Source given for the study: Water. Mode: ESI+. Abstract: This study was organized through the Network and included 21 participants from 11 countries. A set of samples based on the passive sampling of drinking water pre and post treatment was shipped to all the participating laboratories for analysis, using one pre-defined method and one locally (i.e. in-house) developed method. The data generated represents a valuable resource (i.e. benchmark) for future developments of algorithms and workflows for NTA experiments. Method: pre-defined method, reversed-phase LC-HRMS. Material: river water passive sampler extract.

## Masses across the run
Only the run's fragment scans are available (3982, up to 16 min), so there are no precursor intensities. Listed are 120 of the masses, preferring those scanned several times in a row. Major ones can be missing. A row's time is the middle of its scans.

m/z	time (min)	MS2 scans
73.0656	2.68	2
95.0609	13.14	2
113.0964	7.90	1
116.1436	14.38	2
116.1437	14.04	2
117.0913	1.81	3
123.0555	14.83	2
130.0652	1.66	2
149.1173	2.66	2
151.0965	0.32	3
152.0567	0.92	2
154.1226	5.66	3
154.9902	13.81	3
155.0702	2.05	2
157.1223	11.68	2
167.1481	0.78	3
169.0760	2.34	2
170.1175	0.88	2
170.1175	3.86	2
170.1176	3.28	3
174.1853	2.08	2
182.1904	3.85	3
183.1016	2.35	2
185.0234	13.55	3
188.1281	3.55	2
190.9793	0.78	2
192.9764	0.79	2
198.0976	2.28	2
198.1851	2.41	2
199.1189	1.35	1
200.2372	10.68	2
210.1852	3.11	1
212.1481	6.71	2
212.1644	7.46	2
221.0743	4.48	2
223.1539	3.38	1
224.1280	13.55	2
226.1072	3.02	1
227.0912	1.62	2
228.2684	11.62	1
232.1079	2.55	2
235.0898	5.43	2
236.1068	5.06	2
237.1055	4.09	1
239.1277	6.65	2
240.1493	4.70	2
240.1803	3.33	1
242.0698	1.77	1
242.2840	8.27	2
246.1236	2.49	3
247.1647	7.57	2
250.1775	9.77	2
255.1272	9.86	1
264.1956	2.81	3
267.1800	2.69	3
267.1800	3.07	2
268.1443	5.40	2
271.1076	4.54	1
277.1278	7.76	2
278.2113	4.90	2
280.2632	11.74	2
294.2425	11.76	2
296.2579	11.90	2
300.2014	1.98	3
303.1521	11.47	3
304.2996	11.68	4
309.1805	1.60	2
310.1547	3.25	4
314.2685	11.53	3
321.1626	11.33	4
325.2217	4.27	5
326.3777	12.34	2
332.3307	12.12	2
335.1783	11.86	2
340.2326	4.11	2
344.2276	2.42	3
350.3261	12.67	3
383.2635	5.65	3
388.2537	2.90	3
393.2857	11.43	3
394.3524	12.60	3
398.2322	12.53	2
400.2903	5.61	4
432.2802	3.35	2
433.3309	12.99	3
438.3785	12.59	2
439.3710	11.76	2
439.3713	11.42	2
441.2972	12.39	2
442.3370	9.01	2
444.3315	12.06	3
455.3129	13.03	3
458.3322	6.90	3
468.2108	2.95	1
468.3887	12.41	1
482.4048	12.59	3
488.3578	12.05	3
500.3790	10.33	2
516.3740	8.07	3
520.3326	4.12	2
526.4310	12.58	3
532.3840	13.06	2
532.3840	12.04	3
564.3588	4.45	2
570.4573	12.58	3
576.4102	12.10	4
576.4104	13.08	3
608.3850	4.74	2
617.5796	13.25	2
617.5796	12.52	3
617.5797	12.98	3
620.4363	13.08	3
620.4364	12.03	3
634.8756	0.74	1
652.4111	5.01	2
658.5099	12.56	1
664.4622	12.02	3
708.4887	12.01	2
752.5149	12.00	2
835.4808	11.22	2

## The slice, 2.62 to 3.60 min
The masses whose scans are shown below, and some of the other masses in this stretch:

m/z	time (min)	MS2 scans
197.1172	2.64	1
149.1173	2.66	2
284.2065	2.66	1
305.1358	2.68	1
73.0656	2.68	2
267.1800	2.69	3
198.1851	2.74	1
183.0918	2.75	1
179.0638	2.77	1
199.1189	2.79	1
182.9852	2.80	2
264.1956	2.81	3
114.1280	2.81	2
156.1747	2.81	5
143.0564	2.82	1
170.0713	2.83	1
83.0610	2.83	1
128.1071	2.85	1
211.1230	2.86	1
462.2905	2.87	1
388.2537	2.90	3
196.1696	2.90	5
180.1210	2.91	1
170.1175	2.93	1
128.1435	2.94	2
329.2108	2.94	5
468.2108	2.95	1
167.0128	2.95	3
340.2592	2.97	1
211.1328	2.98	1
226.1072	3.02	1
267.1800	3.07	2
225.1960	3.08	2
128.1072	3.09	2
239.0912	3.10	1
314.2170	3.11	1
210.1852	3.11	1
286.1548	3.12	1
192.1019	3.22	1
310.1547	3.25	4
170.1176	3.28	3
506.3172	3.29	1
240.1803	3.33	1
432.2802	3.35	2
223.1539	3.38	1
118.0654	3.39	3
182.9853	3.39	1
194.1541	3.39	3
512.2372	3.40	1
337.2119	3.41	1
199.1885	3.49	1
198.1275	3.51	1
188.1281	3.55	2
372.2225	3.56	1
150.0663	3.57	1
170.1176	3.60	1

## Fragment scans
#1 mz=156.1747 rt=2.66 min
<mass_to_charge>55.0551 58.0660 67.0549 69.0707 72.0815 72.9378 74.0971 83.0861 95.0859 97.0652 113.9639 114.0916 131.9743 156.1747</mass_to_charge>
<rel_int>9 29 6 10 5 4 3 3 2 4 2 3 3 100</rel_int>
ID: Ion formula C10H22N+; adduct and structure open.
Annotated peaks: 55.0551 C4H7+; 58.0660 C3H8N+ (loss of C7H14); 67.0549 C5H7+; 69.0707 C5H9+ (loss of C5H13N); 72.0815 C4H10N+ (loss of C6H12); 74.0971 C4H12N+ (loss of C6H10); 83.0861 C6H11+ (loss of C4H11N); 156.1747 C10H22N+ (precursor)

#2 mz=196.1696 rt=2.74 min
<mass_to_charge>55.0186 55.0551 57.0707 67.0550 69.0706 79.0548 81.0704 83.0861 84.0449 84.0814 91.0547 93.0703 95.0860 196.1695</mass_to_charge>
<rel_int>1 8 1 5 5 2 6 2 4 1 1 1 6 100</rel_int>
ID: Ion C12H22NO+, likely [M+H]+ of C12H21NO; structure open.
Annotated peaks: 55.0186 C3H3O+; 55.0551 C4H7+; 57.0707 C4H9+; 67.0550 C5H7+; 69.0706 C5H9+; 79.0548 C6H7+; 81.0704 C6H9+; 83.0861 C6H11+; 84.0449 C4H6NO+; 84.0814 C5H10N+; 91.0547 C7H7+; 93.0703 C7H9+; 95.0860 C7H11+; 196.1695 C12H22NO+ (precursor)
Possible structures for C12H21NO [M+H]+ (probability): 5-[(E)-oct-1-enyl]pyrrolidin-2-one, CCCCCCC=CC1CCC(=O)N1, p=0.17; none of these, p=0.83

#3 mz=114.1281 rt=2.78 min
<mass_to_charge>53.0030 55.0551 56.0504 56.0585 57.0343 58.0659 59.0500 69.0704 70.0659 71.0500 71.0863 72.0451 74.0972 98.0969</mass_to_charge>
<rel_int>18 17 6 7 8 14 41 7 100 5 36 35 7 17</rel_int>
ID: Ion C7H16N+, likely [M+H]+ of C7H15N; structure open. This scan alone may not settle the call.
Annotated peaks: 55.0551 C4H7+ (loss of C3H9N); 56.0504 C3H6N+ (loss of C4H10); 58.0659 C3H8N+ (loss of C4H8); 69.0704 C5H9+ (loss of C2H7N); 70.0659 C4H8N+ (loss of C3H8); 71.0863 C5H11+ (loss of C2H5N); 74.0972 C4H12N+ (loss of C3H4); 98.0969 C6H12N+ (loss of CH4)
Possible structures for C7H15N [M+H]+ (probability): Azocane, C1CCCNCCC1, p=0.10; 2,6-Dimethylpiperidine, CC1CCCC(C)N1, p=0.04; 2-ethylpiperidine, CCC1CCCCN1, p=0.04; 2,4-dimethylpiperidine, CC1CCNC(C)C1, p=0.03; none of these, p=0.79

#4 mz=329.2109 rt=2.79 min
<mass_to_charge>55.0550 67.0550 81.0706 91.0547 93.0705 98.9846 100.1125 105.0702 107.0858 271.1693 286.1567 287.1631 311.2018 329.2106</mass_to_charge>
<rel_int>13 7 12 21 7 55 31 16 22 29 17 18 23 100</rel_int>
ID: Ion C21H29O3+, likely [M+H]+ of C21H28O3; structure open.
Annotated peaks: 55.0550 C4H7+; 67.0550 C5H7+; 81.0706 C6H9+; 91.0547 C7H7+; 93.0705 C7H9+; 105.0702 C8H9+; 107.0858 C8H11+; 271.1693 C18H23O2+ (loss of C3H6O); 286.1567 C18H22O3+•; 311.2018 C21H27O2+ (loss of H2O); 329.2106 C21H29O3+ (precursor)
Possible structures for C21H28O3 [M+H]+ (probability): CCCCCc1cc(O)c2c(c1)OC(C)(C)C1=C2CC(C)CC1=O, p=0.11; CCCCCc1cc(O)c2c(c1)OC(C)(C)C1=C2C(=O)C(C)CC1, p=0.05; none of these, p=0.84

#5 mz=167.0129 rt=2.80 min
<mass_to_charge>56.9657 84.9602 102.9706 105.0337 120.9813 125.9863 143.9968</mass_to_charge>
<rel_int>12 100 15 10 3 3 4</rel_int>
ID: Likely inorganic or metal-containing ion.

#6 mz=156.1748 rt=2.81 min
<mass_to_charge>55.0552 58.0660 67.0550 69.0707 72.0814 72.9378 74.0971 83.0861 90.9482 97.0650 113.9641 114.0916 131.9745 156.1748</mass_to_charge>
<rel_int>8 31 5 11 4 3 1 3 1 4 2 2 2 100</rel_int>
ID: Tentative composition C10H22N+. This scan alone may not settle the call.
Annotated peaks: 55.0552 C4H7+; 67.0550 C5H7+; 69.0707 C5H9+ (loss of C5H13N); 83.0861 C6H11+ (loss of C4H11N); 156.1748 C10H22N+ (precursor)

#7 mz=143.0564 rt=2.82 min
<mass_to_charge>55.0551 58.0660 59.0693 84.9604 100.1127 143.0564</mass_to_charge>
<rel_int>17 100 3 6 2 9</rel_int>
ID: Ion formula C4H7N4O2+; adduct and structure open. Possibly formed in the source.

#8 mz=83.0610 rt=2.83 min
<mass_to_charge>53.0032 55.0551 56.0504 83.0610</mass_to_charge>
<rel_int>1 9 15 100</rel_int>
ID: Ion C4H7N2+, likely [M+H]+ of C4H6N2; structure open.
Annotated peaks: 56.0504 C3H6N+ (loss of HCN); 83.0610 C4H7N2+ (precursor)
Possible structures for C4H6N2 [M+H]+ (probability): Fomepizole, Cc1cn[nH]c1, p=0.19; 4-methylimidazole, Cc1cnc[nH]1, p=0.06; 1-Methylimidazole, Cn1ccnc1, p=0.05; 2-Methylimidazole, Cc1ncc[nH]1, p=0.04; none of these, p=0.66

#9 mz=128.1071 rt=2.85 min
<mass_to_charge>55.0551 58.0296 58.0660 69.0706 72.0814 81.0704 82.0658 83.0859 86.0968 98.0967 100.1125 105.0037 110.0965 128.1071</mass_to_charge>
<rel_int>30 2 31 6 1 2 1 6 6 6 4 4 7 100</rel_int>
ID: Ion C7H14NO+, likely [M+H]+ of C7H13NO; structure open.
Annotated peaks: 55.0551 C4H7+ (loss of C3H7NO); 58.0296 C2H4NO+ (loss of C5H10); 58.0660 C3H8N+ (loss of C4H6O); 69.0706 C5H9+ (loss of C2H5NO); 72.0814 C4H10N+ (loss of C3H4O); 81.0704 C6H9+ (loss of CH5NO); 82.0658 C5H8N+ (loss of C2H6O); 83.0859 C6H11+ (loss of CH3NO); 86.0968 C5H12N+ (loss of C2H2O); 98.0967 C6H12N+ (loss of CH2O); 100.1125 C6H14N+ (loss of CO); 110.0965 C7H12N+ (loss of H2O); 128.1071 C7H14NO+ (precursor)
Possible structures for C7H13NO [M+H]+ (probability): azepane-1-carbaldehyde, O=CN1CCCCCC1, p=0.07; azocan-2-one, O=C1CCCCCCN1, p=0.03; none of these, p=0.90

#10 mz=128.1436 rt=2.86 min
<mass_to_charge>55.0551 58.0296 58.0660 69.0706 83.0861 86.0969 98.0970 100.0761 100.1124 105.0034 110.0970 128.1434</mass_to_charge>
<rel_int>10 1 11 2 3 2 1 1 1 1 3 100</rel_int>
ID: Ion C8H18N+, likely [M+H]+ of C8H17N; structure open.
Annotated peaks: 55.0551 C4H7+ (loss of C4H11N); 58.0660 C3H8N+ (loss of C5H10); 69.0706 C5H9+ (loss of C3H9N); 83.0861 C6H11+ (loss of C2H7N); 86.0969 C5H12N+ (loss of C3H6); 98.0970 C6H12N+ (loss of C2H6); 100.1124 C6H14N+ (loss of C2H4); 128.1434 C8H18N+ (precursor)
Possible structures for C8H17N [M+H]+ (probability): N-ethylhex-2-en-1-amine, CCCC=CCNCC, p=0.21; N-Ethyl-hexahydro-1H-azepine, CCN1CCCCCC1, p=0.05; N-Ethylcyclohexylamine, CCNC1CCCCC1, p=0.03; none of these, p=0.71

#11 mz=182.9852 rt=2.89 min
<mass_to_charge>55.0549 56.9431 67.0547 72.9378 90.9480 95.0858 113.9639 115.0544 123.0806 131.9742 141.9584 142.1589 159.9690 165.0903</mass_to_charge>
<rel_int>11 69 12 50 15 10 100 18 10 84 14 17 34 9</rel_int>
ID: Unassigned.

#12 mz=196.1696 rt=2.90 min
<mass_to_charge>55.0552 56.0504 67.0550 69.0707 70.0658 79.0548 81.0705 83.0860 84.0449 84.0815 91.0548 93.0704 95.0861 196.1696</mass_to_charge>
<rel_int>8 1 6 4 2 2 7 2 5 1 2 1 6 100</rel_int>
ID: Ion C12H22NO+, likely [M+H]+ of C12H21NO; structure open.
Annotated peaks: 55.0552 C4H7+; 56.0504 C3H6N+; 67.0550 C5H7+; 69.0707 C5H9+; 70.0658 C4H8N+; 79.0548 C6H7+; 81.0705 C6H9+; 83.0860 C6H11+; 84.0449 C4H6NO+; 84.0815 C5H10N+; 91.0548 C7H7+; 93.0704 C7H9+; 95.0861 C7H11+; 196.1696 C12H22NO+ (precursor)
Possible structures for C12H21NO [M+H]+ (probability): 5-[(E)-oct-1-enyl]pyrrolidin-2-one, CCCCCCC=CC1CCC(=O)N1, p=0.17; none of these, p=0.83

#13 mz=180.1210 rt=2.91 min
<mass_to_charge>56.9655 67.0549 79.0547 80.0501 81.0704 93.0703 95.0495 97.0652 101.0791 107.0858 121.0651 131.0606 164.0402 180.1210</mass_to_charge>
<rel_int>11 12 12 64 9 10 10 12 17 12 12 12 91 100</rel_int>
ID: Tentative composition C10H15N2O+. The selected precursor is its M+1 isotope peak.

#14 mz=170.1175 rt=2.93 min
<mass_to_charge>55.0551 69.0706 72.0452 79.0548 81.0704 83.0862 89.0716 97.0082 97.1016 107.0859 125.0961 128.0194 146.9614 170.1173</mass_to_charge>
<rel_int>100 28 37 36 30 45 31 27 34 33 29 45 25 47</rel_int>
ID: Ion C9H16NO2+, likely [M+H]+ of C9H15NO2; structure open.
Annotated peaks: 55.0551 C4H7+; 69.0706 C5H9+; 72.0452 C3H6NO+ (loss of C6H10O); 79.0548 C6H7+ (loss of C3H9NO2); 81.0704 C6H9+ (loss of C3H7NO2); 83.0862 C6H11+ (loss of C3H5NO2); 97.1016 C7H13+ (loss of C2H3NO2); 107.0859 C8H11+ (loss of CH5NO2); 125.0961 C8H13O+ (loss of CH3NO); 170.1173 C9H16NO2+ (precursor)

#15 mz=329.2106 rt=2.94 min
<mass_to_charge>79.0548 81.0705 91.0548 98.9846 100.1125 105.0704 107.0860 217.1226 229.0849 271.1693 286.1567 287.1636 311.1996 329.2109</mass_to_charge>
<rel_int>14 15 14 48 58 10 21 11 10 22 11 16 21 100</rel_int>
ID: Ion C21H29O3+, likely [M+H]+ of C21H28O3; structure open. Class: Benzopyrans.
Annotated peaks: 79.0548 C6H7+; 81.0705 C6H9+; 91.0548 C7H7+; 105.0704 C8H9+; 107.0860 C8H11+; 217.1226 C14H17O2+; 271.1693 C18H23O2+ (loss of C3H6O); 286.1567 C18H22O3+•; 329.2109 C21H29O3+ (precursor)
Possible structures for C21H28O3 [M+H]+ (probability): CCCCCc1cc(O)c2c(c1)OC(C)(C)C1=C2CC(C)CC1=O, p=0.11; CCCCCc1cc(O)c2c(c1)OC(C)(C)C1=C2C(=O)C(C)CC1, p=0.05; none of these, p=0.84

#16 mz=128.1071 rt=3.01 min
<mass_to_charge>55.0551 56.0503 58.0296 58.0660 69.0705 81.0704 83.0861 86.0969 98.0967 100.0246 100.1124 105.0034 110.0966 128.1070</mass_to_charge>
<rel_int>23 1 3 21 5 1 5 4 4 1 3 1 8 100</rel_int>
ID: Ion C7H14NO+, likely [M+H]+ of C7H13NO; structure open.
Annotated peaks: 55.0551 C4H7+ (loss of C3H7NO); 56.0503 C3H6N+ (loss of C4H8O); 58.0296 C2H4NO+ (loss of C5H10); 58.0660 C3H8N+ (loss of C4H6O); 69.0705 C5H9+ (loss of C2H5NO); 81.0704 C6H9+ (loss of CH5NO); 83.0861 C6H11+ (loss of CH3NO); 86.0969 C5H12N+ (loss of C2H2O); 98.0967 C6H12N+ (loss of CH2O); 100.1124 C6H14N+ (loss of CO); 110.0966 C7H12N+ (loss of H2O); 128.1070 C7H14NO+ (precursor)
Possible structures for C7H13NO [M+H]+ (probability): azepane-1-carbaldehyde, O=CN1CCCCCC1, p=0.07; azocan-2-one, O=C1CCCCCCN1, p=0.03; none of these, p=0.90

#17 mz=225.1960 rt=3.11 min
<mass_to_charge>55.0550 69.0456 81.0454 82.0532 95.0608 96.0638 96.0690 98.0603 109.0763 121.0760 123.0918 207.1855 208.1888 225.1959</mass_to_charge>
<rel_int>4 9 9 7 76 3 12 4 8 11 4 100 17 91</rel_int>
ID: Ion C13H25N2O+, likely [M+H]+ of C13H24N2O; structure open.
Annotated peaks: 69.0456 C3H5N2+; 81.0454 C4H5N2+; 95.0608 C5H7N2+; 109.0763 C6H9N2+; 121.0760 C7H9N2+; 207.1855 C13H23N2+ (loss of H2O); 225.1959 C13H25N2O+ (precursor)
Possible structures for C13H24N2O [M+H]+ (probability): 1-(1H-imidazol-2-yl)decan-1-ol, CCCCCCCCCC(O)c1ncc[nH]1, p=0.31; none of these, p=0.69

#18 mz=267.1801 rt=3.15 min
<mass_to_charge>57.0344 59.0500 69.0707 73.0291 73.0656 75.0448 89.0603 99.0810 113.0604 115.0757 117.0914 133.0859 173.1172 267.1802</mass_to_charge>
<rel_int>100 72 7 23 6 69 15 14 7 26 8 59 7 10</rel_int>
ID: Ion C12H27O6+, likely [M+H]+ of C12H26O6; structure open.
Annotated peaks: 57.0344 C3H5O+; 59.0500 C3H7O+; 69.0707 C5H9+; 73.0291 C3H5O2+; 73.0656 C4H9O+; 75.0448 C3H7O2+; 89.0603 C4H9O2+; 99.0810 C6H11O+; 113.0604 C6H9O2+; 115.0757 C6H11O2+; 117.0914 C6H13O2+; 133.0859 C6H13O3+; 173.1172 C9H17O3+; 267.1802 C12H27O6+ (precursor)
Possible structures for C12H26O6 [M+H]+ (probability): 1-[2,3-bis(2-hydroxypropoxy)propoxy]propan-2-ol, CC(O)COCC(COCC(C)O)OCC(C)O, p=0.09; 3-[2,3-bis(3-hydroxypropoxy)propoxy]propan-1-ol, OCCCOCC(COCCCO)OCCCO, p=0.06; none of these, p=0.85

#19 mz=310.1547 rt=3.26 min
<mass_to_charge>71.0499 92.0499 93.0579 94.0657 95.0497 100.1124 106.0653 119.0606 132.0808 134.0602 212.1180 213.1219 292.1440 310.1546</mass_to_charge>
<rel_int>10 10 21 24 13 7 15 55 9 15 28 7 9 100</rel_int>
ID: Ion C18H20N3O2+, likely [M+H]+ of C18H19N3O2; structure open.
Annotated peaks: 71.0499 C4H7O+; 92.0499 C6H6N+; 93.0579 C6H7N+•; 94.0657 C6H8N+; 95.0497 C6H7O+; 100.1124 C6H14N+; 106.0653 C7H8N+; 119.0606 C7H7N2+; 132.0808 C9H10N+; 134.0602 C8H8NO+; 212.1180 C13H14N3+ (loss of C5H6O2); 310.1546 C18H20N3O2+ (precursor)

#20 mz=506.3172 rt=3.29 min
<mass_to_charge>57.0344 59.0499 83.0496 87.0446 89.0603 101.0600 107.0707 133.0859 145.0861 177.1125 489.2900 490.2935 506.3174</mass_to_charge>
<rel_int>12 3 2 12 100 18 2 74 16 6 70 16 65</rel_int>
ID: Ion C21H48NO12+, likely [M+NH4]+ of C21H44O12; structure open.
Annotated peaks: 57.0344 C3H5O+; 87.0446 C4H7O2+; 89.0603 C4H9O2+; 101.0600 C5H9O2+; 133.0859 C6H13O3+; 145.0861 C7H13O3+; 177.1125 C8H17O4+; 506.3174 C21H48NO12+ (precursor)
Possible structures for C21H44O12 [M+NH4]+ (probability): OCCOCCOCCOCCOCCOCC(O)COCCOCCOCCOCCO (in silico), p=0.06; OCCOCCOCCOCCOCCOCCOCC(O)COCCOCCOCCO (in silico), p=0.06; none of these, p=0.88

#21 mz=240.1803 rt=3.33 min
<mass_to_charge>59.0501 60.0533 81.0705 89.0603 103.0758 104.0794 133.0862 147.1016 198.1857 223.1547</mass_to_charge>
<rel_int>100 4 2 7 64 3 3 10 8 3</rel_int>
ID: Best structure, with high confidence: Tetraglyme, COCCOCCOCCOCCOC (C10H22O5, [M+NH4]+). Class: Organooxygen compounds.
Annotated peaks: 59.0501 C3H7O+; 89.0603 C4H9O2+ (piece *COCCOC); 103.0758 C5H11O2+ (piece *CCOCCOC); 147.1016 C7H15O3+ (piece *CCOCCOCCOC)
Possible structures for C10H22O5 [M+NH4]+ (probability): Tetraglyme, COCCOCCOCCOCCOC, p=0.98; none of these, p=0.02

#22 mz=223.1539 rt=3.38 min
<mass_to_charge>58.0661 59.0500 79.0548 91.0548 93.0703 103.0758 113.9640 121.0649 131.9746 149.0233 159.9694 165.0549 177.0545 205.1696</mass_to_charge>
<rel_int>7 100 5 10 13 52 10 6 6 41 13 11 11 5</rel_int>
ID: Elutes with scan 21, and together they fit one molecule, C10H22O5, as [M+NH4]+ there and [M+H]+ here. [M+H]+ of C10H22O5; a weak lead is Tetraglyme, COCCOCCOCCOCCOC or something close to it.
Annotated peaks: 59.0500 C3H7O+; 79.0548 C6H7+; 91.0548 C7H7+; 93.0703 C7H9+; 103.0758 C5H11O2+; 121.0649 C8H9O+
Possible structures for C10H22O5 [M+H]+ (probability): Tetraglyme, COCCOCCOCCOCCOC, p=0.49; none of these, p=0.51

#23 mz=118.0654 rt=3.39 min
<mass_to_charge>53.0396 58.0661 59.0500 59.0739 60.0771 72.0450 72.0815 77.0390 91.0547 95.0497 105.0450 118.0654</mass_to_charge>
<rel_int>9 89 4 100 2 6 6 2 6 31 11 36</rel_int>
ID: Tentative composition C8H8N+. This spectrum alone may not be enough to confirm it.

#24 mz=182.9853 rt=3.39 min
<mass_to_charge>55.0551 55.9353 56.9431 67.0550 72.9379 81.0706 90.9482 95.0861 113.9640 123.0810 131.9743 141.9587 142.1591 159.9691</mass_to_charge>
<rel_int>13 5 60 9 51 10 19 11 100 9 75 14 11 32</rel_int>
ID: Unknown.

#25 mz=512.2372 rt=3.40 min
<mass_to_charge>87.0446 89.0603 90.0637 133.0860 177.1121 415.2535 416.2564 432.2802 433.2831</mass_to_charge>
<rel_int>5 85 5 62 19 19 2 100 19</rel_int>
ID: Ion formula C18H42NO13S+; adduct and structure open. Class: Organic sulfuric acids and derivatives.
Annotated peaks: 87.0446 C4H7O2+; 89.0603 C4H9O2+; 133.0860 C6H13O3+; 177.1121 C8H17O4+; 415.2535 C18H39O10+ (loss of H3NO3S)

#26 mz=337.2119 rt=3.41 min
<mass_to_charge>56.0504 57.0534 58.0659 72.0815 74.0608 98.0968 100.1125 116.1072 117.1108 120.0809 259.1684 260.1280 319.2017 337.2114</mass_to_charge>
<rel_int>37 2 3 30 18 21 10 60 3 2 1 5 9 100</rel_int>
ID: [M+H]+, C18H28N2O4, CCCC(=O)Nc1ccc(OCC(O)CNC(C)C)c(C(C)=O)c1, Acebutolol [level 2]. Belongs to Organic oxygen compounds / Organooxygen compounds.
Annotated peaks: 56.0504 C3H6N+; 58.0659 C3H8N+; 72.0815 C4H10N+ (piece *CNC(C)C); 74.0608 C3H8NO+; 98.0968 C6H12N+; 116.1072 C6H14NO+ (piece *CC(O)CNC(C)C); 120.0809 C8H10N+; 260.1280 C15H18NO3+; 319.2017 C18H27N2O3+ (loss of H2O); 337.2114 C18H29N2O4+ (precursor)

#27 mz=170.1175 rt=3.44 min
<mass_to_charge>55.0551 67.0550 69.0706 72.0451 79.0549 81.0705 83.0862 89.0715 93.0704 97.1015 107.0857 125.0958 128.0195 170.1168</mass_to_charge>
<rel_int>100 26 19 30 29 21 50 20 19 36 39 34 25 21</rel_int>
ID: Ion formula C9H16NO2+; adduct and structure open.
Annotated peaks: 55.0551 C4H7+; 67.0550 C5H7+; 69.0706 C5H9+; 72.0451 C3H6NO+ (loss of C6H10O); 79.0549 C6H7+ (loss of C3H9NO2); 81.0705 C6H9+ (loss of C3H7NO2); 83.0862 C6H11+ (loss of C3H5NO2); 93.0704 C7H9+ (loss of C2H7NO2); 97.1015 C7H13+ (loss of C2H3NO2); 107.0857 C8H11+ (loss of CH5NO2); 125.0958 C8H13O+ (loss of CH3NO); 170.1168 C9H16NO2+ (precursor)
Possible structures (probability): 9-amino-9-oxononanoic acid, NC(=O)CCCCCCCC(=O)O as [M+H-H2O]+, p=0.07; azecane-2,10-dione, O=C1CCCCCCCC(=O)N1 as [M+H]+, p=0.06; none of these, p=0.87

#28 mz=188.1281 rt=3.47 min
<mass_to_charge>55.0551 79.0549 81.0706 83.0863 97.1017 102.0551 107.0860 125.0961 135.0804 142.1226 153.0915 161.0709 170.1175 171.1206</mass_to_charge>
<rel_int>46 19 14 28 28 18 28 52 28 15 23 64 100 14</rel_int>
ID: Ion C9H18NO3+, likely [M+H]+ of C9H17NO3; structure open. Class: Fatty Acyls.
Annotated peaks: 55.0551 C4H7+; 79.0549 C6H7+; 81.0706 C6H9+; 83.0863 C6H11+; 97.1017 C7H13+ (loss of C2H5NO3); 102.0551 C4H8NO2+ (loss of C5H10O); 107.0860 C8H11+; 125.0961 C8H13O+ (loss of CH5NO2); 135.0804 C9H11O+ (loss of 2 H2O + NH3); 142.1226 C8H16NO+ (loss of CH2O2); 153.0915 C9H13O2+ (loss of H2O + NH3); 170.1175 C9H16NO2+ (loss of H2O)
Possible structures for C9H17NO3 [M+H]+ (probability): 9-amino-9-oxononanoic acid, NC(=O)CCCCCCCC(=O)O, p=0.41; none of these, p=0.59

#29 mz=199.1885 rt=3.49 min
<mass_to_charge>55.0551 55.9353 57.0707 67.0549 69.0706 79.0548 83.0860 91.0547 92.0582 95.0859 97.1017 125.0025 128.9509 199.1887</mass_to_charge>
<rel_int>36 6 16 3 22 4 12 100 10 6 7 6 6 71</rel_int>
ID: Ion formula C12H24NO+; adduct and structure open. The selected precursor is its M+1 isotope peak.

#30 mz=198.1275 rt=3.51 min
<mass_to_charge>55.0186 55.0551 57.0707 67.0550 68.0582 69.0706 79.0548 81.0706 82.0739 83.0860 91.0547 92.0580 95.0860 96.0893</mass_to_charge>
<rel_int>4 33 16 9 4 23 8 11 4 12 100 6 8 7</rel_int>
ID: Ion formula C14H16N+; adduct and structure open.
Annotated peaks: 55.0551 C4H7+; 57.0707 C4H9+; 67.0550 C5H7+; 69.0706 C5H9+; 79.0548 C6H7+; 81.0706 C6H9+; 83.0860 C6H11+; 91.0547 C7H7+; 95.0860 C7H11+

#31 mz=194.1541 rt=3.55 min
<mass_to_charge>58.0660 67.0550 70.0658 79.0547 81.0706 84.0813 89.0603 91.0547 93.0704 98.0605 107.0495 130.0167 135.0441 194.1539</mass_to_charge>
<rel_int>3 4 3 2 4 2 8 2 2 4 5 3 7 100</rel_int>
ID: Tentative composition C12H20NO+. This spectrum alone may not be enough to confirm it.
Annotated peaks: 58.0660 C3H8N+; 67.0550 C5H7+; 70.0658 C4H8N+; 79.0547 C6H7+; 81.0706 C6H9+; 84.0813 C5H10N+; 91.0547 C7H7+; 93.0704 C7H9+; 98.0605 C5H8NO+ (loss of C7H12); 107.0495 C7H7O+ (loss of C5H13N); 194.1539 C12H20NO+ (precursor)
Possible structures for C12H19NO [M+H]+ (probability): 1-azatricyclo[7.3.1.05,13]tridecan-2-one, O=C1CCC2CCCC3CCCN1C32, p=0.12; none of these, p=0.88

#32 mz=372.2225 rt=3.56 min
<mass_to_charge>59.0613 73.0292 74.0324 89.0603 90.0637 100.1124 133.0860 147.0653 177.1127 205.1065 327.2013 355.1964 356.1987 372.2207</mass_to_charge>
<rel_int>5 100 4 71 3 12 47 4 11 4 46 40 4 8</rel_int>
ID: Ion C15H34NO9+, likely [M+NH4]+ of C15H30O9; structure open. Class: Carboxylic acids and derivatives.
Annotated peaks: 73.0292 C3H5O2+; 89.0603 C4H9O2+; 133.0860 C6H13O3+; 177.1127 C8H17O4+; 327.2013 C14H31O8+ (loss of CH3NO); 355.1964 C15H31O9+ (loss of NH3); 372.2207 C15H34NO9+ (precursor)
Possible structures for C15H30O9 [M+NH4]+ (probability): O=COCCOCCOCCOCCOCCOCCOCCO (in silico), p=0.22; O=C(O)CCOCCOCCOCCOCCOCCOCCO, p=0.05; none of these, p=0.73

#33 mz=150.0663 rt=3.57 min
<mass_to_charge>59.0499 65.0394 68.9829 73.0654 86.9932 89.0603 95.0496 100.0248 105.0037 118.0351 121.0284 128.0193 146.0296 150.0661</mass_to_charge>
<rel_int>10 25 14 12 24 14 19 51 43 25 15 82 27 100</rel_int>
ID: Fragments with one fitting formula: 121.0284 C7H5O2+, 95.0496 C6H7O+, 89.0603 C4H9O2+, 73.0654 C4H9O+. Often a marker: 89.0603 (polyethylene glycol unit); isomers are possible.

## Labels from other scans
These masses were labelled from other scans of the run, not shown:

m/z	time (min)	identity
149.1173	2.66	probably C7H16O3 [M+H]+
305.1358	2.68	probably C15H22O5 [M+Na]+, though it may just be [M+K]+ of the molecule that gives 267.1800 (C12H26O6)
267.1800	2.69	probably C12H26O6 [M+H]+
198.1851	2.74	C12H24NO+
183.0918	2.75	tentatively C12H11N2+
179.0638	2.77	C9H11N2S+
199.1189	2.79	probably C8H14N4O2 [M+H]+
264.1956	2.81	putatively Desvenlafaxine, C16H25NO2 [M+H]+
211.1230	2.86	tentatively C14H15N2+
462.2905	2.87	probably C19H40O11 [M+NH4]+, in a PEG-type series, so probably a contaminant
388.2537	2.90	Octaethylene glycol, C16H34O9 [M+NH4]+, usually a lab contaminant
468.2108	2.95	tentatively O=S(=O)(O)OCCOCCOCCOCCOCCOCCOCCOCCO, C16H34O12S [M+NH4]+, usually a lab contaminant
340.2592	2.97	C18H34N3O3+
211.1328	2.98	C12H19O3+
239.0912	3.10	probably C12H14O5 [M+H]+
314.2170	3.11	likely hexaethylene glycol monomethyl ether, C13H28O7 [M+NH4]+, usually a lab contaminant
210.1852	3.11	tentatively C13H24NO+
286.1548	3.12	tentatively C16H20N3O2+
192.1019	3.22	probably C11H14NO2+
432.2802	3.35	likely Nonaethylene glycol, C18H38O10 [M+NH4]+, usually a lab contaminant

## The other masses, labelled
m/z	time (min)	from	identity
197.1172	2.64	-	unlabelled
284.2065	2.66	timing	probably [M+NH4]+ of the molecule that gives 267.1800 (C12H26O6)
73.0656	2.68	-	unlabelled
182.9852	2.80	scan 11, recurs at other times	unlabelled (perhaps background, or a peak's tail)
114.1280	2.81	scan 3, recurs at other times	probably C7H15N [M+H]+ (perhaps background, or a peak's tail)
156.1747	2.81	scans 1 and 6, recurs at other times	C10H22N+ (perhaps background, or a peak's tail)
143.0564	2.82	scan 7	probably C4H7N4O2+
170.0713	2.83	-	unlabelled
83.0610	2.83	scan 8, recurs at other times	probably C4H6N2 [M+H]+ (perhaps background, or a peak's tail)
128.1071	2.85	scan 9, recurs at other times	probably C7H13NO [M+H]+ (perhaps background, or a peak's tail)
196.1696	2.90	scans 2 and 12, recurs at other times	probably C12H21NO [M+H]+ (perhaps background, or a peak's tail)
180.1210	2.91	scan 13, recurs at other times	perhaps an isotope peak of C10H15N2O+ (perhaps background, or a peak's tail)
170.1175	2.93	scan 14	probably C9H15NO2 [M+H]+
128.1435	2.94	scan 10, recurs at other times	probably C8H17N [M+H]+ (perhaps background, or a peak's tail)
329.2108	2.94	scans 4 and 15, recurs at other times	probably C21H28O3 [M+H]+ (perhaps background, or a peak's tail)
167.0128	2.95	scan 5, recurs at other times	probably an inorganic or metal-containing ion (perhaps background, or a peak's tail)
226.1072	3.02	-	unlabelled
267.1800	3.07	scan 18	probably C12H26O6 [M+H]+
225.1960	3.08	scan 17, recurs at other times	probably C13H24N2O [M+H]+ (perhaps background, or a peak's tail)
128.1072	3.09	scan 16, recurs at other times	probably C7H13NO [M+H]+ (perhaps background, or a peak's tail)
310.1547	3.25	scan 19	probably C18H19N3O2 [M+H]+
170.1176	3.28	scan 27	C9H16NO2+
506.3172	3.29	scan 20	probably C21H44O12 [M+NH4]+, in a PEG-type series, so probably a contaminant
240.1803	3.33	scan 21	Tetraglyme, C10H22O5 [M+NH4]+, usually a lab contaminant
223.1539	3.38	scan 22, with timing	probably [M+H]+ of the molecule that gives 240.1803 (Tetraglyme), usually a lab contaminant
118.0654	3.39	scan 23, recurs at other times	tentatively C8H8N+ (perhaps background, or a peak's tail)
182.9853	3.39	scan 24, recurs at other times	unlabelled (perhaps background, or a peak's tail)
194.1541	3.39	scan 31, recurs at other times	tentatively C12H20NO+ (perhaps background, or a peak's tail)
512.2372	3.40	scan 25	C18H42NO13S+, in a PEG-type series, so probably a contaminant
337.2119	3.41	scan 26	putatively Acebutolol, C18H28N2O4 [M+H]+
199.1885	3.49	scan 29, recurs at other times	perhaps an isotope peak of C12H24NO+ (perhaps background, or a peak's tail)
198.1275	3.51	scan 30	C14H16N+
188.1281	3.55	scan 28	probably C9H17NO3 [M+H]+
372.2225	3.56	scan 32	probably C15H30O9 [M+NH4]+
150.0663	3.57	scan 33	unlabelled
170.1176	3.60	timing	probably [M+H-H2O]+ of the molecule that gives 188.1281 (C9H17NO3)

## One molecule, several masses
- At 2.69 min, 2 masses probably come from one molecule, C12H26O6: 267.1800 [M+H]+ and 284.2065 [M+NH4]+.
- At 3.33 min, 2 masses probably come from one molecule, Tetraglyme (C10H22O5), usually a lab contaminant: 240.1803 [M+NH4]+ and 223.1539 [M+H]+.
- At 3.55 min, 2 masses probably come from one molecule, C9H17NO3: 188.1281 [M+H]+ and 170.1176 [M+H-H2O]+.